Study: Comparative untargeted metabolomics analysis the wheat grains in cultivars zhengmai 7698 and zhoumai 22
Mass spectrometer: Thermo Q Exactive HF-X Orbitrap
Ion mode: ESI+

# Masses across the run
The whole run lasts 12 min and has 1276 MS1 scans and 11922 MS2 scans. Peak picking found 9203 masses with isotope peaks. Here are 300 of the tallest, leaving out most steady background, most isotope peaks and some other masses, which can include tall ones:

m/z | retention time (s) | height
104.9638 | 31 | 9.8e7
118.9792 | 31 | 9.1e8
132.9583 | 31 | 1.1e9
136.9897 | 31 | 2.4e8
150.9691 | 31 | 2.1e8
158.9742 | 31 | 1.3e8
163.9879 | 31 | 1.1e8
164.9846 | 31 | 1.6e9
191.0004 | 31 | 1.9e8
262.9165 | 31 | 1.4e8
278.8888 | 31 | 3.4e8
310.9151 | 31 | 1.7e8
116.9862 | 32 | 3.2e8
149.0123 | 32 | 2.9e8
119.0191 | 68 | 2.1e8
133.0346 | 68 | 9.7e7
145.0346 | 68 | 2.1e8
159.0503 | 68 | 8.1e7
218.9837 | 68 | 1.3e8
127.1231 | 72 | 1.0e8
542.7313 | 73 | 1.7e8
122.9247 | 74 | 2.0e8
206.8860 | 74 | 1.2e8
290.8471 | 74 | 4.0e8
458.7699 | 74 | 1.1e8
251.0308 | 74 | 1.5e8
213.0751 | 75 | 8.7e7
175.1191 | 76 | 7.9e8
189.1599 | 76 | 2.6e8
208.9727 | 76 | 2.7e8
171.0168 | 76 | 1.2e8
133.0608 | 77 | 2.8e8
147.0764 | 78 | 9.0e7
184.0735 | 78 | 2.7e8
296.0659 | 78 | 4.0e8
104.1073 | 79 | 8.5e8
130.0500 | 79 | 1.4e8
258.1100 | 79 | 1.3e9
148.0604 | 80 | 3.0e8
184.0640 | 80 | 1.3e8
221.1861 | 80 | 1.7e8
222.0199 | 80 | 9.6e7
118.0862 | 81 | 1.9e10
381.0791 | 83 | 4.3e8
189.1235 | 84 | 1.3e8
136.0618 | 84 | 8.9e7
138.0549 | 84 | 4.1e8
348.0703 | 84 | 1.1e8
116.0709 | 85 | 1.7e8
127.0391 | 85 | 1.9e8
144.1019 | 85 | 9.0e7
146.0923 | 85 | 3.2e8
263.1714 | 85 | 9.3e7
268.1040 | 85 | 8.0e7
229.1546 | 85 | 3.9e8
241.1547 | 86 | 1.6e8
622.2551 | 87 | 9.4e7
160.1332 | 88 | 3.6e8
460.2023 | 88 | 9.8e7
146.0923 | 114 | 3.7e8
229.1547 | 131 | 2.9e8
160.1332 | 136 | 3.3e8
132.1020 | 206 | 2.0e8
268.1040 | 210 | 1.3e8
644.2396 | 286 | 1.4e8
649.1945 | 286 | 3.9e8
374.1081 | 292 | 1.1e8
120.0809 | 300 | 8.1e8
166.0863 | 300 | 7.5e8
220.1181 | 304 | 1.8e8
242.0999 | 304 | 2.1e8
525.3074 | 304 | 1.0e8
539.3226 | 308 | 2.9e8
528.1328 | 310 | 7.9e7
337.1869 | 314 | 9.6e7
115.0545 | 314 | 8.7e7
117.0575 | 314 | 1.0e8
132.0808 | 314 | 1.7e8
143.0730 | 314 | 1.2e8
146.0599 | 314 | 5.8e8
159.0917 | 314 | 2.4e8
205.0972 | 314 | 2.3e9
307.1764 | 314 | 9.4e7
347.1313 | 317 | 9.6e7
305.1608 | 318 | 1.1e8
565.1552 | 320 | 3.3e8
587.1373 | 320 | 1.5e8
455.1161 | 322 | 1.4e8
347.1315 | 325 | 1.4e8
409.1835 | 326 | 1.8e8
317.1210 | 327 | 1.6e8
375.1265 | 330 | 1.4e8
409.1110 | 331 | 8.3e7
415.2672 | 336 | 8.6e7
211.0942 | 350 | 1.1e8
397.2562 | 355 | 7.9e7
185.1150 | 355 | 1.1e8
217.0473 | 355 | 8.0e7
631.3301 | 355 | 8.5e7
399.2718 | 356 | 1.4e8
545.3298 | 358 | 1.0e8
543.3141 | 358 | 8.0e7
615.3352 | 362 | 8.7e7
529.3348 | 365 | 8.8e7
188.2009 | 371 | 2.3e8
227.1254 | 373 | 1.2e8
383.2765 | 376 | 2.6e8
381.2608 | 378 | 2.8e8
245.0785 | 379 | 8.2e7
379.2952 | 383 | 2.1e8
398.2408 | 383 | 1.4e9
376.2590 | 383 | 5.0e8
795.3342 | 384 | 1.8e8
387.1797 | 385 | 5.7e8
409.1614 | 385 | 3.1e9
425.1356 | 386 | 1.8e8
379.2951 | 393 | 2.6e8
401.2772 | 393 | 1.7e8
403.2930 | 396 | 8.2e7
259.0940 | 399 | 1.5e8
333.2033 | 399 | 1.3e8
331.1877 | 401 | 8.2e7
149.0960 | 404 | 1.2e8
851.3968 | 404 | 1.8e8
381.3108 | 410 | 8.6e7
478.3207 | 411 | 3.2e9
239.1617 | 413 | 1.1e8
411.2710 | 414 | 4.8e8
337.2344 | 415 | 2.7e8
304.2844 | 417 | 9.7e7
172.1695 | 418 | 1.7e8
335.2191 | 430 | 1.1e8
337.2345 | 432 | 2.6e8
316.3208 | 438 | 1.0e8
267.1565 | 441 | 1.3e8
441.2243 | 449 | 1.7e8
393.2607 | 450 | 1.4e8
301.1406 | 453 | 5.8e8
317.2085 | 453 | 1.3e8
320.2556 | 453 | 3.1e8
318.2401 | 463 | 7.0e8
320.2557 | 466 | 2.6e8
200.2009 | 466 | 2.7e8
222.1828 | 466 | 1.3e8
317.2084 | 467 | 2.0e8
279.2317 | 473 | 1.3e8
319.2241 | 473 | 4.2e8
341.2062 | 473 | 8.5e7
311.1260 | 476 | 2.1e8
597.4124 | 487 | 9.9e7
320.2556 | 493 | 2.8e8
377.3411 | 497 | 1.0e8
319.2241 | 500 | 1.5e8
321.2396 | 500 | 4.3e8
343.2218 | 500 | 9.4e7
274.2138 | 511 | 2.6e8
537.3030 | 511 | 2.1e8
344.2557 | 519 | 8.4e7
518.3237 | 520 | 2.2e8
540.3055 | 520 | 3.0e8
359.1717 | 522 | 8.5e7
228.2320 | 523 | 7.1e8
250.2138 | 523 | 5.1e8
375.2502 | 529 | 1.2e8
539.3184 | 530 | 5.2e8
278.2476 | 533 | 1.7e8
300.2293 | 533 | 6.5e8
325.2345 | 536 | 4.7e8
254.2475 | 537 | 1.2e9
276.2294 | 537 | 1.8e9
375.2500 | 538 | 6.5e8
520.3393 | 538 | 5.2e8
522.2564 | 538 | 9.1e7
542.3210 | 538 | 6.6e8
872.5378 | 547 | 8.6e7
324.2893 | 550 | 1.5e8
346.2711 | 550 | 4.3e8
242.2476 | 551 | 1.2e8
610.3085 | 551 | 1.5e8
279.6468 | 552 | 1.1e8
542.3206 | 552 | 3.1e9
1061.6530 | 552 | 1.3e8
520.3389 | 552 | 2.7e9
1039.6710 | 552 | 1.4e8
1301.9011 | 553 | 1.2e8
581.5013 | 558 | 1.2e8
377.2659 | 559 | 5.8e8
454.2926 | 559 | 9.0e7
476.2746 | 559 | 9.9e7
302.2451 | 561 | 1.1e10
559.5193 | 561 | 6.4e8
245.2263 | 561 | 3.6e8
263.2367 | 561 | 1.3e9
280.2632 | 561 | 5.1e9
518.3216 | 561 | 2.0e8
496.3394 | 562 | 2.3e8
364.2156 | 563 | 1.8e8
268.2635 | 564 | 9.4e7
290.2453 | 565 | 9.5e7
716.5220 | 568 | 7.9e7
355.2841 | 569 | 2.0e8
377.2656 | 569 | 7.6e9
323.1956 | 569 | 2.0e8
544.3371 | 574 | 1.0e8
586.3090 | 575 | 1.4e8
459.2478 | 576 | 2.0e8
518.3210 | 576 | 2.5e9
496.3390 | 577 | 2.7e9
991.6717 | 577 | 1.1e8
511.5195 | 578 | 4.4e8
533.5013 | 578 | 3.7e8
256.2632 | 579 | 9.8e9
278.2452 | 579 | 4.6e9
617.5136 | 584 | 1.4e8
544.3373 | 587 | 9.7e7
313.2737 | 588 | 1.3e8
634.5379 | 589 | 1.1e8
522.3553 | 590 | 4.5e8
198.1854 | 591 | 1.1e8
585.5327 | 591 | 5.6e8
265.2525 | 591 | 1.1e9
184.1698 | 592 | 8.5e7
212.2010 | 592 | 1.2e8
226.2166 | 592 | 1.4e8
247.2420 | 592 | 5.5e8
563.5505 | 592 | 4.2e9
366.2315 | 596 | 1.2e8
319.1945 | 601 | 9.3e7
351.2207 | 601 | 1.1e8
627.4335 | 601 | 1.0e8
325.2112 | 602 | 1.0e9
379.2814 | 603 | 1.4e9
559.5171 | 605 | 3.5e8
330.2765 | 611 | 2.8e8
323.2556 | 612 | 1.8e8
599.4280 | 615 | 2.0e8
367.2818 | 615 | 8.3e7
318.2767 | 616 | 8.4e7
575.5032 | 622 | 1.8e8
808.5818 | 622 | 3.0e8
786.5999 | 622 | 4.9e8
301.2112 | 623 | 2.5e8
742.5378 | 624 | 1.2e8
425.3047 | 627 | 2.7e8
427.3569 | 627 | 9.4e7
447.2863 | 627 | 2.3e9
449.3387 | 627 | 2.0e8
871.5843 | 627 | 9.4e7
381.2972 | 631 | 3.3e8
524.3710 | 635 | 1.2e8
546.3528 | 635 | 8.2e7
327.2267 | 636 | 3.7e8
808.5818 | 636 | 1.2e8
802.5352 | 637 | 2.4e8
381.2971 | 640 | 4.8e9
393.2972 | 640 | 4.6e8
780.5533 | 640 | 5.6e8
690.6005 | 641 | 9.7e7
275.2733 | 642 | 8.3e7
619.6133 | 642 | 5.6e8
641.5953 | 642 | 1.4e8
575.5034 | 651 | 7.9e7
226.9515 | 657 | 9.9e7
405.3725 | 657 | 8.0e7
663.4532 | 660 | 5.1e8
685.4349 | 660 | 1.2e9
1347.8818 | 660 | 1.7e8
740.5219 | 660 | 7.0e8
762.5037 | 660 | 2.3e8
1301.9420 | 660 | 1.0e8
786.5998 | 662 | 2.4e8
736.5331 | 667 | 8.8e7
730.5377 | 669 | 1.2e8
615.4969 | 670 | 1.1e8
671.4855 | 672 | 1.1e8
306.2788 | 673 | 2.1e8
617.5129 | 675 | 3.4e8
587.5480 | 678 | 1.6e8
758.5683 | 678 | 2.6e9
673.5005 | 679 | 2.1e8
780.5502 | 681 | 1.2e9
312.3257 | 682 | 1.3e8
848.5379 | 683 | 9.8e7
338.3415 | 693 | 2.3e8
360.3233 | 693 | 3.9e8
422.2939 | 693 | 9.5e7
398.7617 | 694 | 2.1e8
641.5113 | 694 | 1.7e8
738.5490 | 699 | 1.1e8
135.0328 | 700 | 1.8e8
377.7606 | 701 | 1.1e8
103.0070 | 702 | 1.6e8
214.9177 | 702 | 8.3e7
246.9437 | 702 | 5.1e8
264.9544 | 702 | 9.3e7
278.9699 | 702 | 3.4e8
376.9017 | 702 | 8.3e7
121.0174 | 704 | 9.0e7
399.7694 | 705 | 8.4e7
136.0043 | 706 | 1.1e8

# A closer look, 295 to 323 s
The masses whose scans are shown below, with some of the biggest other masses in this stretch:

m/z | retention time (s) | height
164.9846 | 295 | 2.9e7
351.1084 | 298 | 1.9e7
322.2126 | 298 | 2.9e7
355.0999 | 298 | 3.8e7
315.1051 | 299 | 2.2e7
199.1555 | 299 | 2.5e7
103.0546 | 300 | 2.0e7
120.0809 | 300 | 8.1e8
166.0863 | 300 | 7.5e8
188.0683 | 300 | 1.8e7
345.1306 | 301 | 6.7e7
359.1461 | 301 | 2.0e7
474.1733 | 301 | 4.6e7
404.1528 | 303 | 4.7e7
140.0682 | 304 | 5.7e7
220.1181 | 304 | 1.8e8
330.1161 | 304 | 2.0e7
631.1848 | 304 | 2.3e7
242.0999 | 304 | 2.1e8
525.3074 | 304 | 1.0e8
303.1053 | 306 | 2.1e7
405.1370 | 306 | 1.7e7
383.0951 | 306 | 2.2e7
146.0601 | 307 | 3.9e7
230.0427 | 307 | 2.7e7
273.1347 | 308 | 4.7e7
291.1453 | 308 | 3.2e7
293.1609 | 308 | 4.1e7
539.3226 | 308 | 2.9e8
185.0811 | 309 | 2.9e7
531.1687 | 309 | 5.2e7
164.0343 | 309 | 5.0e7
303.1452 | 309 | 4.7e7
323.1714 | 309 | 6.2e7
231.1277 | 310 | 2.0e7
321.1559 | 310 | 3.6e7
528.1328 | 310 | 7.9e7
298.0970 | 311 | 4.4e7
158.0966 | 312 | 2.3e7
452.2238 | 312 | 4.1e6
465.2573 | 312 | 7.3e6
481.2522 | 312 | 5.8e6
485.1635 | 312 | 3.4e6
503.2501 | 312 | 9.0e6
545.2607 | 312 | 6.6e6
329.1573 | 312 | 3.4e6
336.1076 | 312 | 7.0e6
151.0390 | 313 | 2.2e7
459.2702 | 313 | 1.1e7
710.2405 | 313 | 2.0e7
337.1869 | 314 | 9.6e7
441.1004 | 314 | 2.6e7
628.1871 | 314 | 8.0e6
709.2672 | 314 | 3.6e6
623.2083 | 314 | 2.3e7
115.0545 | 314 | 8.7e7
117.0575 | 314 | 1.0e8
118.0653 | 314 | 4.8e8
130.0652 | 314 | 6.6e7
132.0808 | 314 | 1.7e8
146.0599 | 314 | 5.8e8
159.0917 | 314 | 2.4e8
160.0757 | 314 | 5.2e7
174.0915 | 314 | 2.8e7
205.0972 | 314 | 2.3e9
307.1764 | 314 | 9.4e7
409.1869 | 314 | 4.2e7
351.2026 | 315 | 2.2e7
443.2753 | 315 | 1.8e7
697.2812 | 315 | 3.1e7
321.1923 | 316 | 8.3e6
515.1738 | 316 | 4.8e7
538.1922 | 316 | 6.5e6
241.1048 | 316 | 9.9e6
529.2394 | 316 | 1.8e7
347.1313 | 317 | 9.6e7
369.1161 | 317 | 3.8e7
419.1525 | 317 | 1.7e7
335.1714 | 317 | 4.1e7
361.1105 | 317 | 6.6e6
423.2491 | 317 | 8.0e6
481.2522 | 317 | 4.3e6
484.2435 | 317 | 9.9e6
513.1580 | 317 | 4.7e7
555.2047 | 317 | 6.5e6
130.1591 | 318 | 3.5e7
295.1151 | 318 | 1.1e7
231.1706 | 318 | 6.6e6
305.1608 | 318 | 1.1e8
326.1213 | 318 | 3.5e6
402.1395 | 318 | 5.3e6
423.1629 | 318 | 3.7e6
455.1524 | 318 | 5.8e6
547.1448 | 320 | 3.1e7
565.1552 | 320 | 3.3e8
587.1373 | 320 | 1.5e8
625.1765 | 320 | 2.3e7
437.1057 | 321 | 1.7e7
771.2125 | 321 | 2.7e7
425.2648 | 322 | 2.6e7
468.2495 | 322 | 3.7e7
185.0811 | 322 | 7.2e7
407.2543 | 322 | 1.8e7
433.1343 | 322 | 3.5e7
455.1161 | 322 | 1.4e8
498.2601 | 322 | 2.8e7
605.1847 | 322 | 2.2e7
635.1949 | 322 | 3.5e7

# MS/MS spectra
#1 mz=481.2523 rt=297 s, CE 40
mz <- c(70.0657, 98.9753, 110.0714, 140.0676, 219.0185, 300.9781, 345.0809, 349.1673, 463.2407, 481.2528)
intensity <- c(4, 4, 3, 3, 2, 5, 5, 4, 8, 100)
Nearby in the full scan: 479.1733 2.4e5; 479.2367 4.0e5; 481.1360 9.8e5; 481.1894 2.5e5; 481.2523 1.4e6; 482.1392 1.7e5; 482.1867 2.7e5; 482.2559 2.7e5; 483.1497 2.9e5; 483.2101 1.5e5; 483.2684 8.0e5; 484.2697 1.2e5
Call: Fragments with one fitting formula: 110.0714 C5H8N3+, 70.0657 C4H8N+. Often a marker: 110.0714 (histidine immonium), 70.0657 (proline immonium); isomers are possible.

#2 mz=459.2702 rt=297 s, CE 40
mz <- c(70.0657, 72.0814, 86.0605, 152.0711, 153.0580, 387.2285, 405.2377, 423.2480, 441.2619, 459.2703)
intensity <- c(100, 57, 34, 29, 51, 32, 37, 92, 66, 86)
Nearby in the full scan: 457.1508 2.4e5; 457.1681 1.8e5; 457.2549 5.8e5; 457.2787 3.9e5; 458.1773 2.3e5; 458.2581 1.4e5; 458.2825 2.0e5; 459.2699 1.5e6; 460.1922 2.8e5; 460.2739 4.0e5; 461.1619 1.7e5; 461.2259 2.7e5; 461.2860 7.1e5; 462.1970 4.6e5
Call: Losses from the precursor: H2O to 441.2619. Fragments with one fitting formula: 152.0711 C8H10NO2+, 86.0605 C4H8NO+, 72.0814 C4H10N+, 70.0657 C4H8N+. Often a marker: 70.0657 (proline immonium); isomers are possible.

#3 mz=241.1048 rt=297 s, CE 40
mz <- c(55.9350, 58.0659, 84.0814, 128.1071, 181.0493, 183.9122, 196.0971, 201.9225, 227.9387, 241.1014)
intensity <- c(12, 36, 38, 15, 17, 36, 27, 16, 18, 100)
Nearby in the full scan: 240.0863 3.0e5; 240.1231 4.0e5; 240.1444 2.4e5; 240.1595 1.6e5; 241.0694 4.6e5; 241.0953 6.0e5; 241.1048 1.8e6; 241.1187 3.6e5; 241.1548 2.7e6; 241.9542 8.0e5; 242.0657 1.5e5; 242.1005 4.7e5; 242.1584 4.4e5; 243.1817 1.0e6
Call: Fragments with one fitting formula: 84.0814 C5H10N+, 58.0659 C3H8N+. Often a marker: 84.0814 (lysine or pipecolate immonium); isomers are possible. The spectrum may be mixed.

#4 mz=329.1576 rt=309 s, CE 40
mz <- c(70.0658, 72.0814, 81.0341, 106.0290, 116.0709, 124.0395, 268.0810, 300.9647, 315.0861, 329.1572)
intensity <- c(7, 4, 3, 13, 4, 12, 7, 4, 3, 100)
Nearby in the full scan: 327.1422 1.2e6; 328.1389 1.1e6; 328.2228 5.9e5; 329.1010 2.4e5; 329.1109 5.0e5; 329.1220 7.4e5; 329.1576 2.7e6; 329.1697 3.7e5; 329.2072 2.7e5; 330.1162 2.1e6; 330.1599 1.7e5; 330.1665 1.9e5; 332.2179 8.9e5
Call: Fragments with one fitting formula: 124.0395 C6H6NO2+, 116.0709 C5H10NO2+, 81.0341 C5H5O+, 72.0814 C4H10N+, 70.0658 C4H8N+. Often a marker: 70.0658 (proline immonium); isomers are possible.

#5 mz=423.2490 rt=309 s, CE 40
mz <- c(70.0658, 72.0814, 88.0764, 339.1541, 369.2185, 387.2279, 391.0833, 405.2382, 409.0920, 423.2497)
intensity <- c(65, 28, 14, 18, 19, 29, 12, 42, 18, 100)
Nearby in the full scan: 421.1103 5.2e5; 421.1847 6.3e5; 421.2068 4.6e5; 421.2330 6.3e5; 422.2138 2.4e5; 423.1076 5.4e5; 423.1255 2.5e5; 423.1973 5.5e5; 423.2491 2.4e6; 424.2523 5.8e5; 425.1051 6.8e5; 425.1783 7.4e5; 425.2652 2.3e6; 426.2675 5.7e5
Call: Formula only (level 4): ion C22H35N2O6+; adduct uncertain.
Peaks:
423.2497 precursor
405.2382 C22H33N2O5+
387.2279 C22H31N2O4+
369.2185 C22H29N2O3+
88.0764 C4H10NO+
72.0814 C4H10N+
70.0658 C4H8N+

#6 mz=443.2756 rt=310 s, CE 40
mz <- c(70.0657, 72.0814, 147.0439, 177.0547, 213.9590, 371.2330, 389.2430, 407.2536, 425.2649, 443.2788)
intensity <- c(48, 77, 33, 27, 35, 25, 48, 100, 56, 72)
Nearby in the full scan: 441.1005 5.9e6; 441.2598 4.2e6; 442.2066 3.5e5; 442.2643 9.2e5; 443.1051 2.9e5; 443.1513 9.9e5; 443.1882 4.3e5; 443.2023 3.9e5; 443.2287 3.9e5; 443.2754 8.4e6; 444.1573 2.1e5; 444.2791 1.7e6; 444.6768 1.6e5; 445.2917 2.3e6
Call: Ion formula probably C22H39N2O7+. Another ion of the same compound would help confirm this. (p = 0.63).
Peaks:
443.2788 precursor
425.2649 C22H37N2O6+
407.2536 C22H35N2O5+
389.2430 C22H33N2O4+
371.2330 C22H31N2O3+
177.0547 C10H9O3+
147.0439 C9H7O2+
72.0814 C4H10N+
70.0657 C4H8N+

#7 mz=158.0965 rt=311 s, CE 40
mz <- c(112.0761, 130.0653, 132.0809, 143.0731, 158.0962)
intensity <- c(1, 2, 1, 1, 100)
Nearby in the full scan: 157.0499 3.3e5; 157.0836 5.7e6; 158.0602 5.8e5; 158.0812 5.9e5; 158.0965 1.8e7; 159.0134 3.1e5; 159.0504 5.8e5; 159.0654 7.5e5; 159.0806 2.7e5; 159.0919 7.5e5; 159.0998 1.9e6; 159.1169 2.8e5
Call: Composition C11H12N+; not identified further. (p = 0.98).
Peaks:
158.0962 precursor
143.0731 C10H9N+•
132.0809 C9H10N+
130.0653 C9H8N+

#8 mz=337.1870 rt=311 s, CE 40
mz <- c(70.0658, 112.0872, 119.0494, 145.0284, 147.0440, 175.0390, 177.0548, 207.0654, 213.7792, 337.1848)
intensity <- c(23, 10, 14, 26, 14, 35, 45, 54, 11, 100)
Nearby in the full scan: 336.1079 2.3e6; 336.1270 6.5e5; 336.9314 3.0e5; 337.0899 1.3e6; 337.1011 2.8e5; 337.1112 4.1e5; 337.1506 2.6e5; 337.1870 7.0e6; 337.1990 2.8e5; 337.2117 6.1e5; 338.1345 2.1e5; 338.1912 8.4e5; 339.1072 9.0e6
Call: Tentative formulas, best first: C16H25N4O4+ 0.81. The first would be C16H24N4O4 as [M+H]+. Assuming C16H25N4O4+: fragments: 207.0654 C11H11O4+, 177.0548 C10H9O3+, 175.0390 C10H7O3+, 147.0440 C9H7O2+, 145.0284 C9H5O2+, 119.0494 C8H7O+, 112.0872 C5H10N3+, 70.0658 C4H8N+.

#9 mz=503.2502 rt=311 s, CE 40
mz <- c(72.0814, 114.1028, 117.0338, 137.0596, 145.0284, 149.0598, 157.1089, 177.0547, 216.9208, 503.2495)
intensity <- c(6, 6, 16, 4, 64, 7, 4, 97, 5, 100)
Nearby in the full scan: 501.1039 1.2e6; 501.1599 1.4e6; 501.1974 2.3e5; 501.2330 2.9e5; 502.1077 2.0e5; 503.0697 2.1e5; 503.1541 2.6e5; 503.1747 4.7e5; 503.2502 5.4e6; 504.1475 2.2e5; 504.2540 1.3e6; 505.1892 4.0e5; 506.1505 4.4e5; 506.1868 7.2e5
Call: Composition C25H35N4O7+; not identified further. (p = 0.93).
Peaks:
503.2495 precursor
177.0547 C10H9O3+
149.0598 C9H9O2+
145.0284 C9H5O2+
137.0596 C8H9O2+
117.0338 C8H5O+
114.1028 C5H12N3+
72.0814 C4H10N+

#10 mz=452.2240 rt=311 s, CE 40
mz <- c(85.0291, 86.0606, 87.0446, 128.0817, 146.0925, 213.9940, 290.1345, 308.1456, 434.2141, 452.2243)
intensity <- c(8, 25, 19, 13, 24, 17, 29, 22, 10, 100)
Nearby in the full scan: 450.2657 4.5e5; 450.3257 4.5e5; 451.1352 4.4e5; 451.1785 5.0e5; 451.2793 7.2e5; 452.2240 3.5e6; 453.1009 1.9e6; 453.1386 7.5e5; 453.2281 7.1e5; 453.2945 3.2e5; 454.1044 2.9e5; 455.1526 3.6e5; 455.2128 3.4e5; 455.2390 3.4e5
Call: Ion C18H34N3O10+, likely [M+H]+ of C18H33N3O10; structure open. (p = 0.80).
Peaks:
452.2243 precursor
434.2141 C18H32N3O9+
308.1456 C11H22N3O7+
290.1345 C11H20N3O6+
146.0925 C5H12N3O2+
128.0817 C5H10N3O+
87.0446 C4H7O2+
86.0606 C4H8NO+
85.0291 C4H5O2+

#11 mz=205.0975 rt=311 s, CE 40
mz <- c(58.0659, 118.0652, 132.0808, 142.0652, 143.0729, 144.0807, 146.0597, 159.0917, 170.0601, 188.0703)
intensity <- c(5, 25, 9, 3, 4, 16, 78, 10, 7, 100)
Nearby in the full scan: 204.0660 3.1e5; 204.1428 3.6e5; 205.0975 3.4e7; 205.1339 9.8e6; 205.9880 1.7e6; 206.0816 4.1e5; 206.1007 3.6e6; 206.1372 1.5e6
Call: Composition C11H13N2O2+; not identified further. (p = 1.00). Likely class: Indoles and derivatives.
Peaks:
188.0703 C11H10NO2+
170.0601 C11H8NO+
159.0917 C10H11N2+
146.0597 C9H8NO+
144.0807 C10H10N+
132.0808 C9H10N+
118.0652 C8H8N+
58.0659 C3H8N+

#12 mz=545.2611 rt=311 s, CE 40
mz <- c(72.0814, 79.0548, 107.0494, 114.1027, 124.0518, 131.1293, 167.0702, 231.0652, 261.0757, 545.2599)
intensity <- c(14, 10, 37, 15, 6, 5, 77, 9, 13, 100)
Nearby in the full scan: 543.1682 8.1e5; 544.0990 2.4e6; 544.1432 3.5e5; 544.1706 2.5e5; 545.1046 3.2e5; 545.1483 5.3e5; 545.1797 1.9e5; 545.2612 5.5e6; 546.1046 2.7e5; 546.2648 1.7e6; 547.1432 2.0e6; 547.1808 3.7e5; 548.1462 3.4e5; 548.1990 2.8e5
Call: Tentative formulas, best first: C27H37N4O8+ 0.33. Fragments with one fitting formula: 131.1293 C5H15N4+, 114.1027 C5H12N3+, 107.0494 C7H7O+, 79.0548 C6H7+, 72.0814 C4H10N+.

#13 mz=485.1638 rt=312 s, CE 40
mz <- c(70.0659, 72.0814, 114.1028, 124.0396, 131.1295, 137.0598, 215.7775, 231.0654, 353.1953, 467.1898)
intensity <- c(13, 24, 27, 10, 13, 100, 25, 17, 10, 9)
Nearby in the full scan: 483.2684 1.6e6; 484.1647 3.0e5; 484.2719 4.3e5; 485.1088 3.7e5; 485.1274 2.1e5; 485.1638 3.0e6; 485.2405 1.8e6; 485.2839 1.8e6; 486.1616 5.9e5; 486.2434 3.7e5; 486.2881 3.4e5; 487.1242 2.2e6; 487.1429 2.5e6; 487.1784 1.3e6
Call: Fragments with one fitting formula: 131.1295 C5H15N4+, 124.0396 C6H6NO2+, 114.1028 C5H12N3+, 72.0814 C4H10N+, 70.0659 C4H8N+. The spectrum may be mixed.

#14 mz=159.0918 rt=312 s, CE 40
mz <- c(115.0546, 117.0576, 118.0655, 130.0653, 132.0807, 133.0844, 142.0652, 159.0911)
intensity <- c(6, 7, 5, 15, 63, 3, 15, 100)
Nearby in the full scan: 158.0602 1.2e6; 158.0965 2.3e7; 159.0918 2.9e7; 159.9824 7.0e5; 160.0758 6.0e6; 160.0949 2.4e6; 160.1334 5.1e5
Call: Composition C10H11N2+; not identified further. (p = 1.00).
Peaks:
159.0911 precursor
142.0652 C10H8N+
132.0807 C9H10N+
130.0653 C9H8N+
118.0655 C8H8N+
117.0576 C8H7N+•
115.0546 C9H7+

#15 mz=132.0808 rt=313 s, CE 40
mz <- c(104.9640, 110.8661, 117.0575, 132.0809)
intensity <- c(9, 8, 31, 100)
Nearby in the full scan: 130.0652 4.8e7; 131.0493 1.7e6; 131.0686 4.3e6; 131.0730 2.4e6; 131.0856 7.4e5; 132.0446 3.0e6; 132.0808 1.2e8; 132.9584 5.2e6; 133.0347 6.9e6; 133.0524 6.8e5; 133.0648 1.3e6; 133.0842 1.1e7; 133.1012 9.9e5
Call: Elutes with scan 14, whose fragments include this mass, so it may be a piece formed before the scan. Going by this scan only: Composition C9H10N+; not identified further. (p = 1.00).
Peaks:
132.0809 precursor
117.0575 C8H7N+•

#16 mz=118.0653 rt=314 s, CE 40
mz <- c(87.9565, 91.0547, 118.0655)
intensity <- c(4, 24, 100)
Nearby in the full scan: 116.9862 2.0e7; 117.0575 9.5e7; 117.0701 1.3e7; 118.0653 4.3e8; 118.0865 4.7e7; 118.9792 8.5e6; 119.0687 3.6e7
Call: Comes out with scan 11, which has this ion among its fragments, so it may be a piece broken off in the ion source. Going by this scan only: Composition C8H8N+; not identified further. May be an in-source fragment. (p = 0.98).
Peaks:
118.0655 precursor
91.0547 C7H7+

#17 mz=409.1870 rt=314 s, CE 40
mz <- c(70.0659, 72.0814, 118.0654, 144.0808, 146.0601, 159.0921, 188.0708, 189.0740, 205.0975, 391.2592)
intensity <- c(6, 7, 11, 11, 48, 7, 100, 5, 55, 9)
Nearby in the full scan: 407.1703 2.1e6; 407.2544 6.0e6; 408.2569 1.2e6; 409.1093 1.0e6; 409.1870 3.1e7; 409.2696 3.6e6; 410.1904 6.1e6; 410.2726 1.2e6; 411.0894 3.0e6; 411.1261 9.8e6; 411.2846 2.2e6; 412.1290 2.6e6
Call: Composition C22H25N4O4+; not identified further. (p = 1.00). Likely class: Indoles and derivatives.
Peaks:
205.0975 C11H13N2O2+
188.0708 C11H10NO2+
159.0921 C10H11N2+
146.0601 C9H8NO+
144.0808 C10H10N+
118.0654 C8H8N+
72.0814 C4H10N+
70.0659 C4H8N+

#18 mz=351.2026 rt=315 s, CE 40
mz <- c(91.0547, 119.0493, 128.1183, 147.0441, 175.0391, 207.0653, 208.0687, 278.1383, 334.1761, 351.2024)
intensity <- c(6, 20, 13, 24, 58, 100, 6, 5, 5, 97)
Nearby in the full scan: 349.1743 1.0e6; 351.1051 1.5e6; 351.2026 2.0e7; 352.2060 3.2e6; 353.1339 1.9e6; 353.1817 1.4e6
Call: Ion C17H27N4O4+, likely [M+H]+ of C17H26N4O4; structure open. (p = 0.83). Likely class: Cinnamic acids and derivatives.
Peaks:
351.2024 precursor
334.1761 C17H24N3O4+
207.0653 C11H11O4+
175.0391 C10H7O3+
147.0441 C9H7O2+
128.1183 C6H14N3+
119.0493 C8H7O+
91.0547 C7H7+
Structure candidates for C17H26N4O4 [M+H]+, most likely first:
CNC(=N)NCCCCNC(=O)C=Cc1cc(OC)c(O)c(OC)c1 (in silico), p=11%
not listed, p=89%

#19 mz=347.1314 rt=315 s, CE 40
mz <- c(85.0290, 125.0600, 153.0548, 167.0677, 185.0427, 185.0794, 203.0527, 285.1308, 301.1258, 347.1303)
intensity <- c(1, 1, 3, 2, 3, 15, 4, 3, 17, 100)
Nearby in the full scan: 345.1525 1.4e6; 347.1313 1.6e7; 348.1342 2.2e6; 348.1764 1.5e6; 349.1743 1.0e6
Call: Ion C13H24NaO9+, likely [M+Na]+ of C13H24O9; structure open. (p = 0.97).
Peaks:
347.1303 precursor
301.1258 C12H22NaO7+
285.1308 C12H22NaO6+
203.0527 C6H12NaO6+
185.0794 C7H14NaO4+
185.0427 C6H10NaO5+
167.0677 C7H12NaO3+
153.0548 C8H9O3+
125.0600 C7H9O2+
85.0290 C4H5O2+

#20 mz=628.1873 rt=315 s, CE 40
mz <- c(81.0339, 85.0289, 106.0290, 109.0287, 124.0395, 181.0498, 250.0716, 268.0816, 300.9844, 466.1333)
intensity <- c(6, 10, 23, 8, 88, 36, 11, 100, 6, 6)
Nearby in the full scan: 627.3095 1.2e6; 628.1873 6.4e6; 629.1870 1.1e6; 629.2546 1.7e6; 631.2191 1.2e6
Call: Composition C27H34NO16+; not identified further. (p = 0.95).
Peaks:
268.0816 C12H14NO6+
250.0716 C12H12NO5+
181.0498 C9H9O4+
124.0395 C6H6NO2+
109.0287 C6H5O2+
106.0290 C6H4NO+
85.0289 C4H5O2+
81.0339 C5H5O+

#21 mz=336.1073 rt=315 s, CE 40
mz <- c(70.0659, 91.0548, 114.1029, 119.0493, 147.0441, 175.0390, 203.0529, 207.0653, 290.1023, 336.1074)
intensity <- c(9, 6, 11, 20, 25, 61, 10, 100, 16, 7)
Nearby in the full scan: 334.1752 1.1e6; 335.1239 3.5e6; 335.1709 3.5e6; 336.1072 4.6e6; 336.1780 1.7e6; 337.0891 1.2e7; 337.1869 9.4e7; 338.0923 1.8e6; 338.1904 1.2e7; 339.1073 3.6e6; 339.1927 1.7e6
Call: Composition C16H18NO7+; not identified further. (p = 0.99).
Peaks:
336.1074 precursor
290.1023 C15H16NO5+
207.0653 C11H11O4+
175.0390 C10H7O3+
147.0441 C9H7O2+
119.0493 C8H7O+
91.0548 C7H7+
70.0659 C4H8N+

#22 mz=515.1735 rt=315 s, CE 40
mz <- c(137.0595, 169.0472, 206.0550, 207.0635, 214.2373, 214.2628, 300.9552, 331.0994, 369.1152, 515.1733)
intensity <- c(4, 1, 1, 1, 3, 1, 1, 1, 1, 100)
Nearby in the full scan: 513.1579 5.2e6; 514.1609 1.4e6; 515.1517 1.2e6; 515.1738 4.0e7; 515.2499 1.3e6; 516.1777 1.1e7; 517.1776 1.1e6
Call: Composition C21H32NaO13+; not identified further. (p = 0.93).
Peaks:
515.1733 precursor
369.1152 C15H22NaO9+
207.0635 C9H12NaO4+
206.0550 C9H11NaO4+•
169.0472 C6H10NaO4+
137.0595 C8H9O2+
Structure candidates for C21H32O13 [M+Na]+, most likely first:
COc1cc(OC2OC(COC3OC(C)C(O)C(O)C3O)C(O)C(O)C2O)cc(OC)c1OC, p=42%
COc1cc(OC2OC(CO)C(O)C(O)C2OC2OC(C)C(O)C(O)C2O)cc(OC)c1OC, p=8%
COc1cc(CO)cc(OC)c1OC1OC(COC2OC(C)C(O)C(O)C2O)C(O)C(O)C1O, p=5%
COc1cc(COC2OC(C)C(O)C(O)C2O)cc(OC)c1OC1OC(CO)C(O)C(O)C1O, p=4%
not listed, p=41%

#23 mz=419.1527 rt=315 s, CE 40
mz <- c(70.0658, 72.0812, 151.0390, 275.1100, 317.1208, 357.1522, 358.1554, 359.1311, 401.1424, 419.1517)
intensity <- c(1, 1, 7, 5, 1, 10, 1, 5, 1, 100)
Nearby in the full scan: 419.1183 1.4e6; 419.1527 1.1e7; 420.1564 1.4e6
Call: Tentative formulas, best first: C20H21F2N4O4+ 0.73. The first would be C20H20F2N4O4 as [M+H]+. Assuming C20H21F2N4O4+: fragment formulas: 401.1424 C20H19F2N4O3+, 359.1311 C18H17F2N4O2+, 357.1522 C19H19F2N4O+, 151.0390 C8H7O3+, 72.0812 C4H10N+, 70.0658 C4H8N+.

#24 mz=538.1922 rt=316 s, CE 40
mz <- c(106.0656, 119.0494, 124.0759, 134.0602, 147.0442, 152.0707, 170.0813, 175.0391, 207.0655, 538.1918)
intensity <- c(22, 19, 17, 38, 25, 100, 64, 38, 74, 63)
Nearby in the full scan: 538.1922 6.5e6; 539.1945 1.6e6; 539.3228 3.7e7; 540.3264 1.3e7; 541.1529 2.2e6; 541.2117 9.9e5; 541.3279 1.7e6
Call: Composition C25H32NO12+; not identified further. (p = 0.99).
Peaks:
538.1918 precursor
207.0655 C11H11O4+
175.0391 C10H7O3+
170.0813 C8H12NO3+
152.0707 C8H10NO2+
147.0442 C9H7O2+
134.0602 C8H8NO+
124.0759 C7H10NO+
119.0494 C8H7O+
106.0656 C7H8N+

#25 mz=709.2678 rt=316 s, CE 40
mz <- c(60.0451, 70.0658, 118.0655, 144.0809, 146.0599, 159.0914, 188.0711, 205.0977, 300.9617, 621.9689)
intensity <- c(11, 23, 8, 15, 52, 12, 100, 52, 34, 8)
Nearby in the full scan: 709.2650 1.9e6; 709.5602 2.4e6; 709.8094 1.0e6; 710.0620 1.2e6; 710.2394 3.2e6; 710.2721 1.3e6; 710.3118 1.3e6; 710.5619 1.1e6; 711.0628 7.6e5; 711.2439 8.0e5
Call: Fragments with one fitting formula: 144.0809 C10H10N+, 118.0655 C8H8N+, 70.0658 C4H8N+, 60.0451 C2H6NO+. Often a marker: 70.0658 (proline immonium); isomers are possible. The spectrum may be mixed.

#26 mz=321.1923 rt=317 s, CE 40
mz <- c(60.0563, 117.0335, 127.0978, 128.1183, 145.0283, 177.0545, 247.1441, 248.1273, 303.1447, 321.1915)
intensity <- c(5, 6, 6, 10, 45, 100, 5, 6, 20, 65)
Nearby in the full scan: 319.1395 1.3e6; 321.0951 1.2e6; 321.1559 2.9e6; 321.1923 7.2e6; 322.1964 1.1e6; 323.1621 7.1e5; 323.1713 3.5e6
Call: Ion C16H25N4O3+, likely [M+H]+ of C16H24N4O3; structure open. (p = 0.95). Likely class: Cinnamic acids and derivatives.
Peaks:
321.1915 precursor
247.1441 C14H19N2O2+
177.0545 C10H9O3+
145.0283 C9H5O2+
128.1183 C6H14N3+
127.0978 C5H11N4+
117.0335 C8H5O+
Structure candidates for C16H24N4O3 [M+H]+, most likely first:
CN=C(N)NCCCCNC(=O)C=Cc1ccc(O)c(OC)c1 (in silico), p=20%
not listed, p=80%

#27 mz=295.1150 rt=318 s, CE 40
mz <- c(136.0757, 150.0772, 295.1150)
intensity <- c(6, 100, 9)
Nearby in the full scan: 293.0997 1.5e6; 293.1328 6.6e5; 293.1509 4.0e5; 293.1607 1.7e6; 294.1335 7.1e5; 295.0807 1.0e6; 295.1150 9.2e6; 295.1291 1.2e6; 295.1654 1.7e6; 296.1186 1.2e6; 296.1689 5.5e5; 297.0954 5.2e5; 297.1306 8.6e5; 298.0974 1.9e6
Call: Ion formula probably C11H15N6O4+. (p = 0.56).
Peaks:
295.1150 precursor
136.0757 C8H10NO+
Structure candidates for C11H14N6O4 [M+H]+, most likely first:
CNc1ncnc2c1ncn2C1OC(C(=O)O)C(N)C1O, p=17%
CC(O)C(NC(=O)N(C)c1ncnc2nc[nH]c12)C(=O)O, p=4%
not listed, p=79%

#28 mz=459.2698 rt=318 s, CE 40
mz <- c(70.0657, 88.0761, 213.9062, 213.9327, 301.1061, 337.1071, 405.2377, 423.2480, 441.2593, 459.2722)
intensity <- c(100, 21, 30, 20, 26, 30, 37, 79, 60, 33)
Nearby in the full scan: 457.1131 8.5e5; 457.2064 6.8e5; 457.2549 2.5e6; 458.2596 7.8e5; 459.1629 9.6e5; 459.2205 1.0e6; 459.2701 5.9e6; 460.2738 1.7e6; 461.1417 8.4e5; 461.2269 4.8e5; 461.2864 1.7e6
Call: Losses from the precursor: H2O to 441.2593. Fragments with one fitting formula: 88.0761 C4H10NO+, 70.0657 C4H8N+. Often a marker: 70.0657 (proline immonium); isomers are possible.

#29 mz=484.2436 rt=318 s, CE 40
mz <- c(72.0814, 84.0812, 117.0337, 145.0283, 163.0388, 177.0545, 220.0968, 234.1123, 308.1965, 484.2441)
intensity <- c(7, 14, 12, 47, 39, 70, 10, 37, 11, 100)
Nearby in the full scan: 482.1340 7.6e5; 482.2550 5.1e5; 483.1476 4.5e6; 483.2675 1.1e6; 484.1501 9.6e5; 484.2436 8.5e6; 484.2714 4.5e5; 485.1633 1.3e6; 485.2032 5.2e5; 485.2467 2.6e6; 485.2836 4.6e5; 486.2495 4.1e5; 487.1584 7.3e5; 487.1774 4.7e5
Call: Composition C26H34N3O6+; not identified further. (p = 1.00).
Peaks:
484.2441 precursor
308.1965 C16H26N3O3+
234.1123 C13H16NO3+
220.0968 C12H14NO3+
177.0545 C10H9O3+
163.0388 C9H7O3+
145.0283 C9H5O2+
117.0337 C8H5O+
84.0812 C5H10N+
72.0814 C4H10N+

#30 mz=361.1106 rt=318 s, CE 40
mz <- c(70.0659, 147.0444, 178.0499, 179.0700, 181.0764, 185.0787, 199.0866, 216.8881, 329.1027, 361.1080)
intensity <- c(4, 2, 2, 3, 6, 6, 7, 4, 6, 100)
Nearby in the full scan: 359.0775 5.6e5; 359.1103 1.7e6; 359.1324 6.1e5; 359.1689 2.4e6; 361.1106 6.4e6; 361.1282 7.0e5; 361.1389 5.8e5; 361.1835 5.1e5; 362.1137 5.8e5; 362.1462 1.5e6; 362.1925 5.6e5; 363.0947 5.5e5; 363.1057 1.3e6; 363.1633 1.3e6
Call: Losses from the precursor: C6H8O6 to 185.0787. Fragments with one fitting formula: 70.0659 C4H8N+. Often a marker: 70.0659 (proline immonium); isomers are possible.

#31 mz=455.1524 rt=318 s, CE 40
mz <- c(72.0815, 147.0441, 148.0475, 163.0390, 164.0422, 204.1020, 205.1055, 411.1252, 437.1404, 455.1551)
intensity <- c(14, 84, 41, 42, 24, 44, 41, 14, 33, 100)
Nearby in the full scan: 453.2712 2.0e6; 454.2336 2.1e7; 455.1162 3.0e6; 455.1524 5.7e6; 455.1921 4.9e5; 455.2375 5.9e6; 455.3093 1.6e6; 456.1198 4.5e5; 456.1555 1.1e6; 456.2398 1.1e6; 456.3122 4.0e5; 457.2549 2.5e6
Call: Fragments with one fitting formula: 72.0815 C4H10N+. The spectrum may be mixed.

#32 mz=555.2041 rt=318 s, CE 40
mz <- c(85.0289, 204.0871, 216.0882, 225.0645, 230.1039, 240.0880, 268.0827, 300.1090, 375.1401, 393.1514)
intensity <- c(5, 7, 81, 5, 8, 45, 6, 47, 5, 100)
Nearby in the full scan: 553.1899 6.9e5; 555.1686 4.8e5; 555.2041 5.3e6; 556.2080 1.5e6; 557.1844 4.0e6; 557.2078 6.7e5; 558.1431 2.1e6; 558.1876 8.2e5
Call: Tentative formulas, best first: C21H35N2O15+ 0.48. Losses from the precursor: C6H10O5 to 393.1514.

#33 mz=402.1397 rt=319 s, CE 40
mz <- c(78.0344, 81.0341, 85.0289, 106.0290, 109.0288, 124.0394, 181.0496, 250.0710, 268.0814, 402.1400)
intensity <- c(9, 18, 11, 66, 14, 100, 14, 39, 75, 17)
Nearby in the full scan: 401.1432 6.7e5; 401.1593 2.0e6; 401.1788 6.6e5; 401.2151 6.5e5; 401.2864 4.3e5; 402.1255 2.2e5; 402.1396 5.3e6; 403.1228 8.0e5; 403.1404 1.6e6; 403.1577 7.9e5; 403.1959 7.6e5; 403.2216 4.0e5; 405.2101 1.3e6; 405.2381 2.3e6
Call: Ion formula probably C17H24NO10+. (p = 0.81).
Peaks:
402.1400 precursor
268.0814 C12H14NO6+
250.0710 C12H12NO5+
181.0496 C9H9O4+
124.0394 C6H6NO2+
109.0288 C6H5O2+
106.0290 C6H4NO+
85.0289 C4H5O2+
81.0341 C5H5O+
78.0344 C5H4N+

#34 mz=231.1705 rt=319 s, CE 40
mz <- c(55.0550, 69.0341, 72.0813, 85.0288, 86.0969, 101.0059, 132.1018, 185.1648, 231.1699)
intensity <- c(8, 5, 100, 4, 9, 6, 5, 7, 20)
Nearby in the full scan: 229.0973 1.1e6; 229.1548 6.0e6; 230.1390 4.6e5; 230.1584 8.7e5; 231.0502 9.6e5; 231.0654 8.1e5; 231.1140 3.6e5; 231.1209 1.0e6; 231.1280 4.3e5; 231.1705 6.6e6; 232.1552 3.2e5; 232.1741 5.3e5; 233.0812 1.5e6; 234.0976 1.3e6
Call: Ion C11H23N2O3+, likely [M+H]+ of C11H22N2O3; structure open. (p = 0.97). Likely class: Carboxylic acids and derivatives.
Peaks:
231.1699 precursor
185.1648 C10H21N2O+
132.1018 C6H14NO2+
86.0969 C5H12N+
72.0813 C4H10N+
69.0341 C4H5O+
55.0550 C4H7+
Structure candidates for C11H22N2O3 [M+H]+, most likely first:
Valylleucine, CC(C)CC(NC(=O)C(N)C(C)C)C(=O)O, p=8%
ValylIsoleucine, CCC(C)C(NC(=O)C(N)C(C)C)C(=O)O, p=5%
not listed, p=87%

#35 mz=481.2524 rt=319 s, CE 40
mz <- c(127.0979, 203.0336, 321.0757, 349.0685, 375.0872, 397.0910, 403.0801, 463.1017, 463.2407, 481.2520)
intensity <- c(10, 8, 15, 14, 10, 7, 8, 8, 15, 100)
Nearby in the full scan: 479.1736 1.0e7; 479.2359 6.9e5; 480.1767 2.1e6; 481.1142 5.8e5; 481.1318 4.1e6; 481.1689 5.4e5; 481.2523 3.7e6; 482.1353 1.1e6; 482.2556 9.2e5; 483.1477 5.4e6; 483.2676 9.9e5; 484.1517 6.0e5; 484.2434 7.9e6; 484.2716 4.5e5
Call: Fragments with one fitting formula: 127.0979 C5H11N4+. The spectrum may be mixed.

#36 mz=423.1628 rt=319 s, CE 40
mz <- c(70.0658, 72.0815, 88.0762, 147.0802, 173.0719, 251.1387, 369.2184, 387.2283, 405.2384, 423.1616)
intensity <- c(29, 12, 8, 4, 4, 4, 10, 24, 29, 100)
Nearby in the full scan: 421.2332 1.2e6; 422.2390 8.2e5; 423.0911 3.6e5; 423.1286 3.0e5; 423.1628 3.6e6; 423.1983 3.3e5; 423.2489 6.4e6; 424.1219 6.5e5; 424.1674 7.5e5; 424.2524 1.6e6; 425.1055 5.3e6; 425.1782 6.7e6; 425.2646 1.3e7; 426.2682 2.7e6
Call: Fragments with one fitting formula: 88.0762 C4H10NO+, 72.0815 C4H10N+, 70.0658 C4H8N+. Often a marker: 70.0658 (proline immonium); isomers are possible. The spectrum may be mixed.

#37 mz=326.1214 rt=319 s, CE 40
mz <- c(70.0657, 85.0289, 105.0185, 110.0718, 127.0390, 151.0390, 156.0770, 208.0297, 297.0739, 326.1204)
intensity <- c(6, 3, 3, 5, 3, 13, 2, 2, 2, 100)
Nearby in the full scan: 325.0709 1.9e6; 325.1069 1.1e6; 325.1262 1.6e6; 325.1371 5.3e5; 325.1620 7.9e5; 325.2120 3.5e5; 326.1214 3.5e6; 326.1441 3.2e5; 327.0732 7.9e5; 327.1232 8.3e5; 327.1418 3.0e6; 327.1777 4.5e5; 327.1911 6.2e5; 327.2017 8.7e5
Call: Fragments with one fitting formula: 156.0770 C6H10N3O2+, 110.0718 C5H8N3+, 105.0185 C3H5O4+, 85.0289 C4H5O2+, 70.0657 C4H8N+. Often a marker: 110.0718 (histidine immonium), 70.0657 (proline immonium); isomers are possible.

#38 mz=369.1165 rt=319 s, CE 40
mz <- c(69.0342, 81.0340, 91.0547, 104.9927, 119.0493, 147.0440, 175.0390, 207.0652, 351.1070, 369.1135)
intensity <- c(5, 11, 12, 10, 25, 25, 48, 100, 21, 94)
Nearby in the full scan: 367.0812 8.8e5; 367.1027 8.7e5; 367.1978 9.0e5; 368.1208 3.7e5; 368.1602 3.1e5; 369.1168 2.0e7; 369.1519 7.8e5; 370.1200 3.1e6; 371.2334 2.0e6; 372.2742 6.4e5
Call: Elutes with scan 22, whose fragments include this mass, so it may be a piece formed before the scan. Going by this scan only: Losses from the precursor: H2O to 351.1070, C6H10O5 to 207.0652. Fragments with one fitting formula: 91.0547 C7H7+, 81.0340 C5H5O+, 69.0342 C4H5O+.

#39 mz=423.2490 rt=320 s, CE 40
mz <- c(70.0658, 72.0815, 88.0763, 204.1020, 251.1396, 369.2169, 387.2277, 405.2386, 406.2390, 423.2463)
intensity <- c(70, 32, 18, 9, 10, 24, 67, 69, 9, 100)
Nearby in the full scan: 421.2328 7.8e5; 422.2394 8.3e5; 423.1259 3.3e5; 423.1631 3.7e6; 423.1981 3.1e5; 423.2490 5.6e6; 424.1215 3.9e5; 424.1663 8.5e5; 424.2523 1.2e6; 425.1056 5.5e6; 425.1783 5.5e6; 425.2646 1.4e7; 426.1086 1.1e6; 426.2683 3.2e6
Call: Ion formula probably C22H35N2O6+. (p = 0.63).
Peaks:
423.2463 precursor
405.2386 C22H33N2O5+
387.2277 C22H31N2O4+
369.2169 C22H29N2O3+
251.1396 C13H19N2O3+
204.1020 C12H14NO2+
88.0763 C4H10NO+
72.0815 C4H10N+
70.0658 C4H8N+

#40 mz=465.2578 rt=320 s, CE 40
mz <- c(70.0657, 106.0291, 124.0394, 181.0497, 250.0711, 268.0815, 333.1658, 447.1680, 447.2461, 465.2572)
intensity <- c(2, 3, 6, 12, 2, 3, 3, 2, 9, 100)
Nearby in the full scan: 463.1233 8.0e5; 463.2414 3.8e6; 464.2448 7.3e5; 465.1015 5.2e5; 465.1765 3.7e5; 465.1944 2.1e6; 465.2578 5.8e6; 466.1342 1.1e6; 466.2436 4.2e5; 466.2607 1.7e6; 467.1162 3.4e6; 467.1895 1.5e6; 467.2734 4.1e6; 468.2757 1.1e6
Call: Tentative formulas, best first: C22H38N2NaO7+ 0.60. The first would be C22H38N2O7 as [M+Na]+. Assuming C22H38N2NaO7+: peaks explained: 447.2461 C22H36N2NaO6+, 333.1658 C14H25N2O7+, 268.0815 C12H14NO6+, 250.0711 C12H12NO5+, 181.0497 C9H9O4+, 124.0394 C6H6NO2+, 106.0291 C6H4NO+, 70.0657 C4H8N+.

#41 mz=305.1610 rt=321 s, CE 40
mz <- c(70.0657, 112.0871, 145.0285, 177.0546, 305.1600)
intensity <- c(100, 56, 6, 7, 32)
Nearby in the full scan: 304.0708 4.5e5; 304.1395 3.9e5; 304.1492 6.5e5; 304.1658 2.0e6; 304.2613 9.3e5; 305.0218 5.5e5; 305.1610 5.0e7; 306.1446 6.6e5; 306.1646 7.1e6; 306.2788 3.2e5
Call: Ion formula probably C15H21N4O3+. (p = 0.54).
Peaks:
305.1600 precursor
177.0546 C10H9O3+
145.0285 C9H5O2+
112.0871 C5H10N3+
70.0657 C4H8N+
Structure candidates for C15H20N4O3 [M+H]+, most likely first:
COc1cc(C=CC(=O)NC2CCCN2C(=N)N)ccc1O (in silico), p=13%
not listed, p=87%

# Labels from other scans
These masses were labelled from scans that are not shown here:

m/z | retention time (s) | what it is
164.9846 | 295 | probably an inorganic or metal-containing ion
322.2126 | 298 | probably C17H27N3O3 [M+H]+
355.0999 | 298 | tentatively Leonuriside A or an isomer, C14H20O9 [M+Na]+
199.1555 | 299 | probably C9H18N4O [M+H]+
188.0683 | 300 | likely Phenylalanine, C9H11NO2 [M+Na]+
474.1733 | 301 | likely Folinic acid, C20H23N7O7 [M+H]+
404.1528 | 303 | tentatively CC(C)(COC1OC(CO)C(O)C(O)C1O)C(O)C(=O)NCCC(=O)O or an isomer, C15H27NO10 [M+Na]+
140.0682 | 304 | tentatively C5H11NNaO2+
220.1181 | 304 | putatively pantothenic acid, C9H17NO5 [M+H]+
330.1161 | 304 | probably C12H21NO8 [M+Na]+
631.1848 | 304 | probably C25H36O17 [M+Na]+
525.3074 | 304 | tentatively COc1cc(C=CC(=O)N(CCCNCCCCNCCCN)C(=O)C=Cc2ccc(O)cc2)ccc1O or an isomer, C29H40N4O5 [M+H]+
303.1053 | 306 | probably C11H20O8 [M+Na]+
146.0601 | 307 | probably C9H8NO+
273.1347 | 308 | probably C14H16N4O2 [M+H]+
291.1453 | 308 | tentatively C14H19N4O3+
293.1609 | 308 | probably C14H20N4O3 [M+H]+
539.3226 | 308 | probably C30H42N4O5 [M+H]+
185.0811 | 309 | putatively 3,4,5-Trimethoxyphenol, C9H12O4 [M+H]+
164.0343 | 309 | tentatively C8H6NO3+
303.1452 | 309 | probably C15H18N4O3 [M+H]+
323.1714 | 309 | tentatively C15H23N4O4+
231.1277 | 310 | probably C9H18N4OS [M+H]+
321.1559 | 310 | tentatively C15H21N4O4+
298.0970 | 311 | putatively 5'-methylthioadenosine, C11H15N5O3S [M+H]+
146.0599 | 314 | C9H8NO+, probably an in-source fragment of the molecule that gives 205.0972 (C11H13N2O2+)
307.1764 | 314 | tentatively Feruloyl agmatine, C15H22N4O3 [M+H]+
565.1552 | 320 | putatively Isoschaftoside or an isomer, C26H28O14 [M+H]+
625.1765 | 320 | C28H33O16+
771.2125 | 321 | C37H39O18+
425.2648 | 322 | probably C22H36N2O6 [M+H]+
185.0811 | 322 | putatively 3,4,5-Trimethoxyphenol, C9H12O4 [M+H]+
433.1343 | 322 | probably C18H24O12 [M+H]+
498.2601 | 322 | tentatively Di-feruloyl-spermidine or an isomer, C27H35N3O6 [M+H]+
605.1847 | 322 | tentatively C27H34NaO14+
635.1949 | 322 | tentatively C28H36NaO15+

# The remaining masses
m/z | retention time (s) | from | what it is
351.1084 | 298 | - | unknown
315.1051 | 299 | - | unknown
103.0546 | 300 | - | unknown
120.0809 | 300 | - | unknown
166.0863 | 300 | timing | probably [M+H]+ of the molecule that gives 188.0683 (likely Phenylalanine)
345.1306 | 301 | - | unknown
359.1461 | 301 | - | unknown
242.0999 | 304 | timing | probably [M+Na]+ of the molecule that gives 220.1181 (putatively pantothenic acid)
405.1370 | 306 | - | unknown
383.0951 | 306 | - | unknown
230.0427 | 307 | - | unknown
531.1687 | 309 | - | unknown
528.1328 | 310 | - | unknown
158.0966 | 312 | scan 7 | C11H12N+
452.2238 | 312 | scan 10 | probably C18H33N3O10 [M+H]+
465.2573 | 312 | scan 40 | unknown
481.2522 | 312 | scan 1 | unknown
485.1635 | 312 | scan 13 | unknown
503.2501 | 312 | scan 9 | C25H35N4O7+
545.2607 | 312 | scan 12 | unknown
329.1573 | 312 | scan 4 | unknown
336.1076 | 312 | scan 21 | C16H18NO7+
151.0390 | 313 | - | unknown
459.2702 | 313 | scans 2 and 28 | unknown
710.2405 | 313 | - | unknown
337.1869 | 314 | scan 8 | unknown
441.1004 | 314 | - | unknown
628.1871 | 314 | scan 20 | C27H34NO16+
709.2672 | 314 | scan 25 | unknown
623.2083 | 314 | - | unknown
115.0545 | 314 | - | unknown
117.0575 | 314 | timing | probably an in-source fragment of the molecule that gives 159.0917 (C10H11N2+)
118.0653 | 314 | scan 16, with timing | C8H8N+, probably an in-source fragment of the molecule that gives 205.0972 (C11H13N2O2+)
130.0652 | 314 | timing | probably an in-source fragment of the molecule that gives 159.0917 (C10H11N2+)
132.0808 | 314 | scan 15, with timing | C9H10N+, probably an in-source fragment of the molecule that gives 159.0917 (C10H11N2+)
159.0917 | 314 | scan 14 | C10H11N2+
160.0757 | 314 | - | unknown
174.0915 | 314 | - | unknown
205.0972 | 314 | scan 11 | C11H13N2O2+
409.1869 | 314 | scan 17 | C22H25N4O4+
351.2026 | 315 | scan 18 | probably C17H26N4O4 [M+H]+
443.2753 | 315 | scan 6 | tentatively C22H39N2O7+
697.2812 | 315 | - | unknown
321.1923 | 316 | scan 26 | probably C16H24N4O3 [M+H]+
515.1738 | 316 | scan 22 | C21H32NaO13+
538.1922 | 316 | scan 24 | C25H32NO12+
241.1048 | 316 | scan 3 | unknown
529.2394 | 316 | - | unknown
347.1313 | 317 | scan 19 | probably C13H24O9 [M+Na]+
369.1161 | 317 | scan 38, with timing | probably an in-source fragment of the molecule that gives 515.1738 (C21H32NaO13+)
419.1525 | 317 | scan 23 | unknown
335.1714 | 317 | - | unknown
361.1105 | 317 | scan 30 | unknown
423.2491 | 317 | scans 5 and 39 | C22H35N2O6+
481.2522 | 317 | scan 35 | unknown
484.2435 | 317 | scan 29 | C26H34N3O6+
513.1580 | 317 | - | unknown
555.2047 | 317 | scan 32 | unknown
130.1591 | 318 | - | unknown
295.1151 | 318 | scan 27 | tentatively C11H15N6O4+
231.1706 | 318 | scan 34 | probably C11H22N2O3 [M+H]+
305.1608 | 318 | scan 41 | tentatively C15H21N4O3+
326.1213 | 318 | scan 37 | unknown
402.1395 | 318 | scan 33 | tentatively C17H24NO10+
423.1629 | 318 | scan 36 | unknown
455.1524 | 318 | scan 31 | unknown
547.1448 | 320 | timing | probably [M+H-H2O]+ of the molecule that gives 565.1552 (putatively Isoschaftoside or an isomer)
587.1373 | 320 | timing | probably [M+Na]+ of the molecule that gives 565.1552 (putatively Isoschaftoside or an isomer)
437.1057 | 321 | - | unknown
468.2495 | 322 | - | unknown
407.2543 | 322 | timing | probably [M+H-H2O]+ of the molecule that gives 425.2648 (C22H36N2O6)
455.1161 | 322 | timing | probably [M+Na]+ of the molecule that gives 433.1343 (C18H24O12)

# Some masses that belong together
- At 300 s, 2 masses probably come from one molecule, likely Phenylalanine (C9H11NO2): 188.0683 [M+Na]+ and 166.0863 [M+H]+.
- At 304 s, 2 masses probably come from one molecule, putatively pantothenic acid (C9H17NO5): 220.1181 [M+H]+ and 242.0999 [M+Na]+.
- At 320 s, 3 masses probably come from one molecule, putatively Isoschaftoside or an isomer (C26H28O14): 565.1552 [M+H]+, 587.1373 [M+Na]+ and 547.1448 [M+H-H2O]+.
- At 322 s, 2 masses probably come from one molecule, C22H36N2O6: 425.2648 [M+H]+ and 407.2543 [M+H-H2O]+.
- At 322 s, 2 masses probably come from one molecule, C18H24O12: 433.1343 [M+H]+ and 455.1161 [M+Na]+.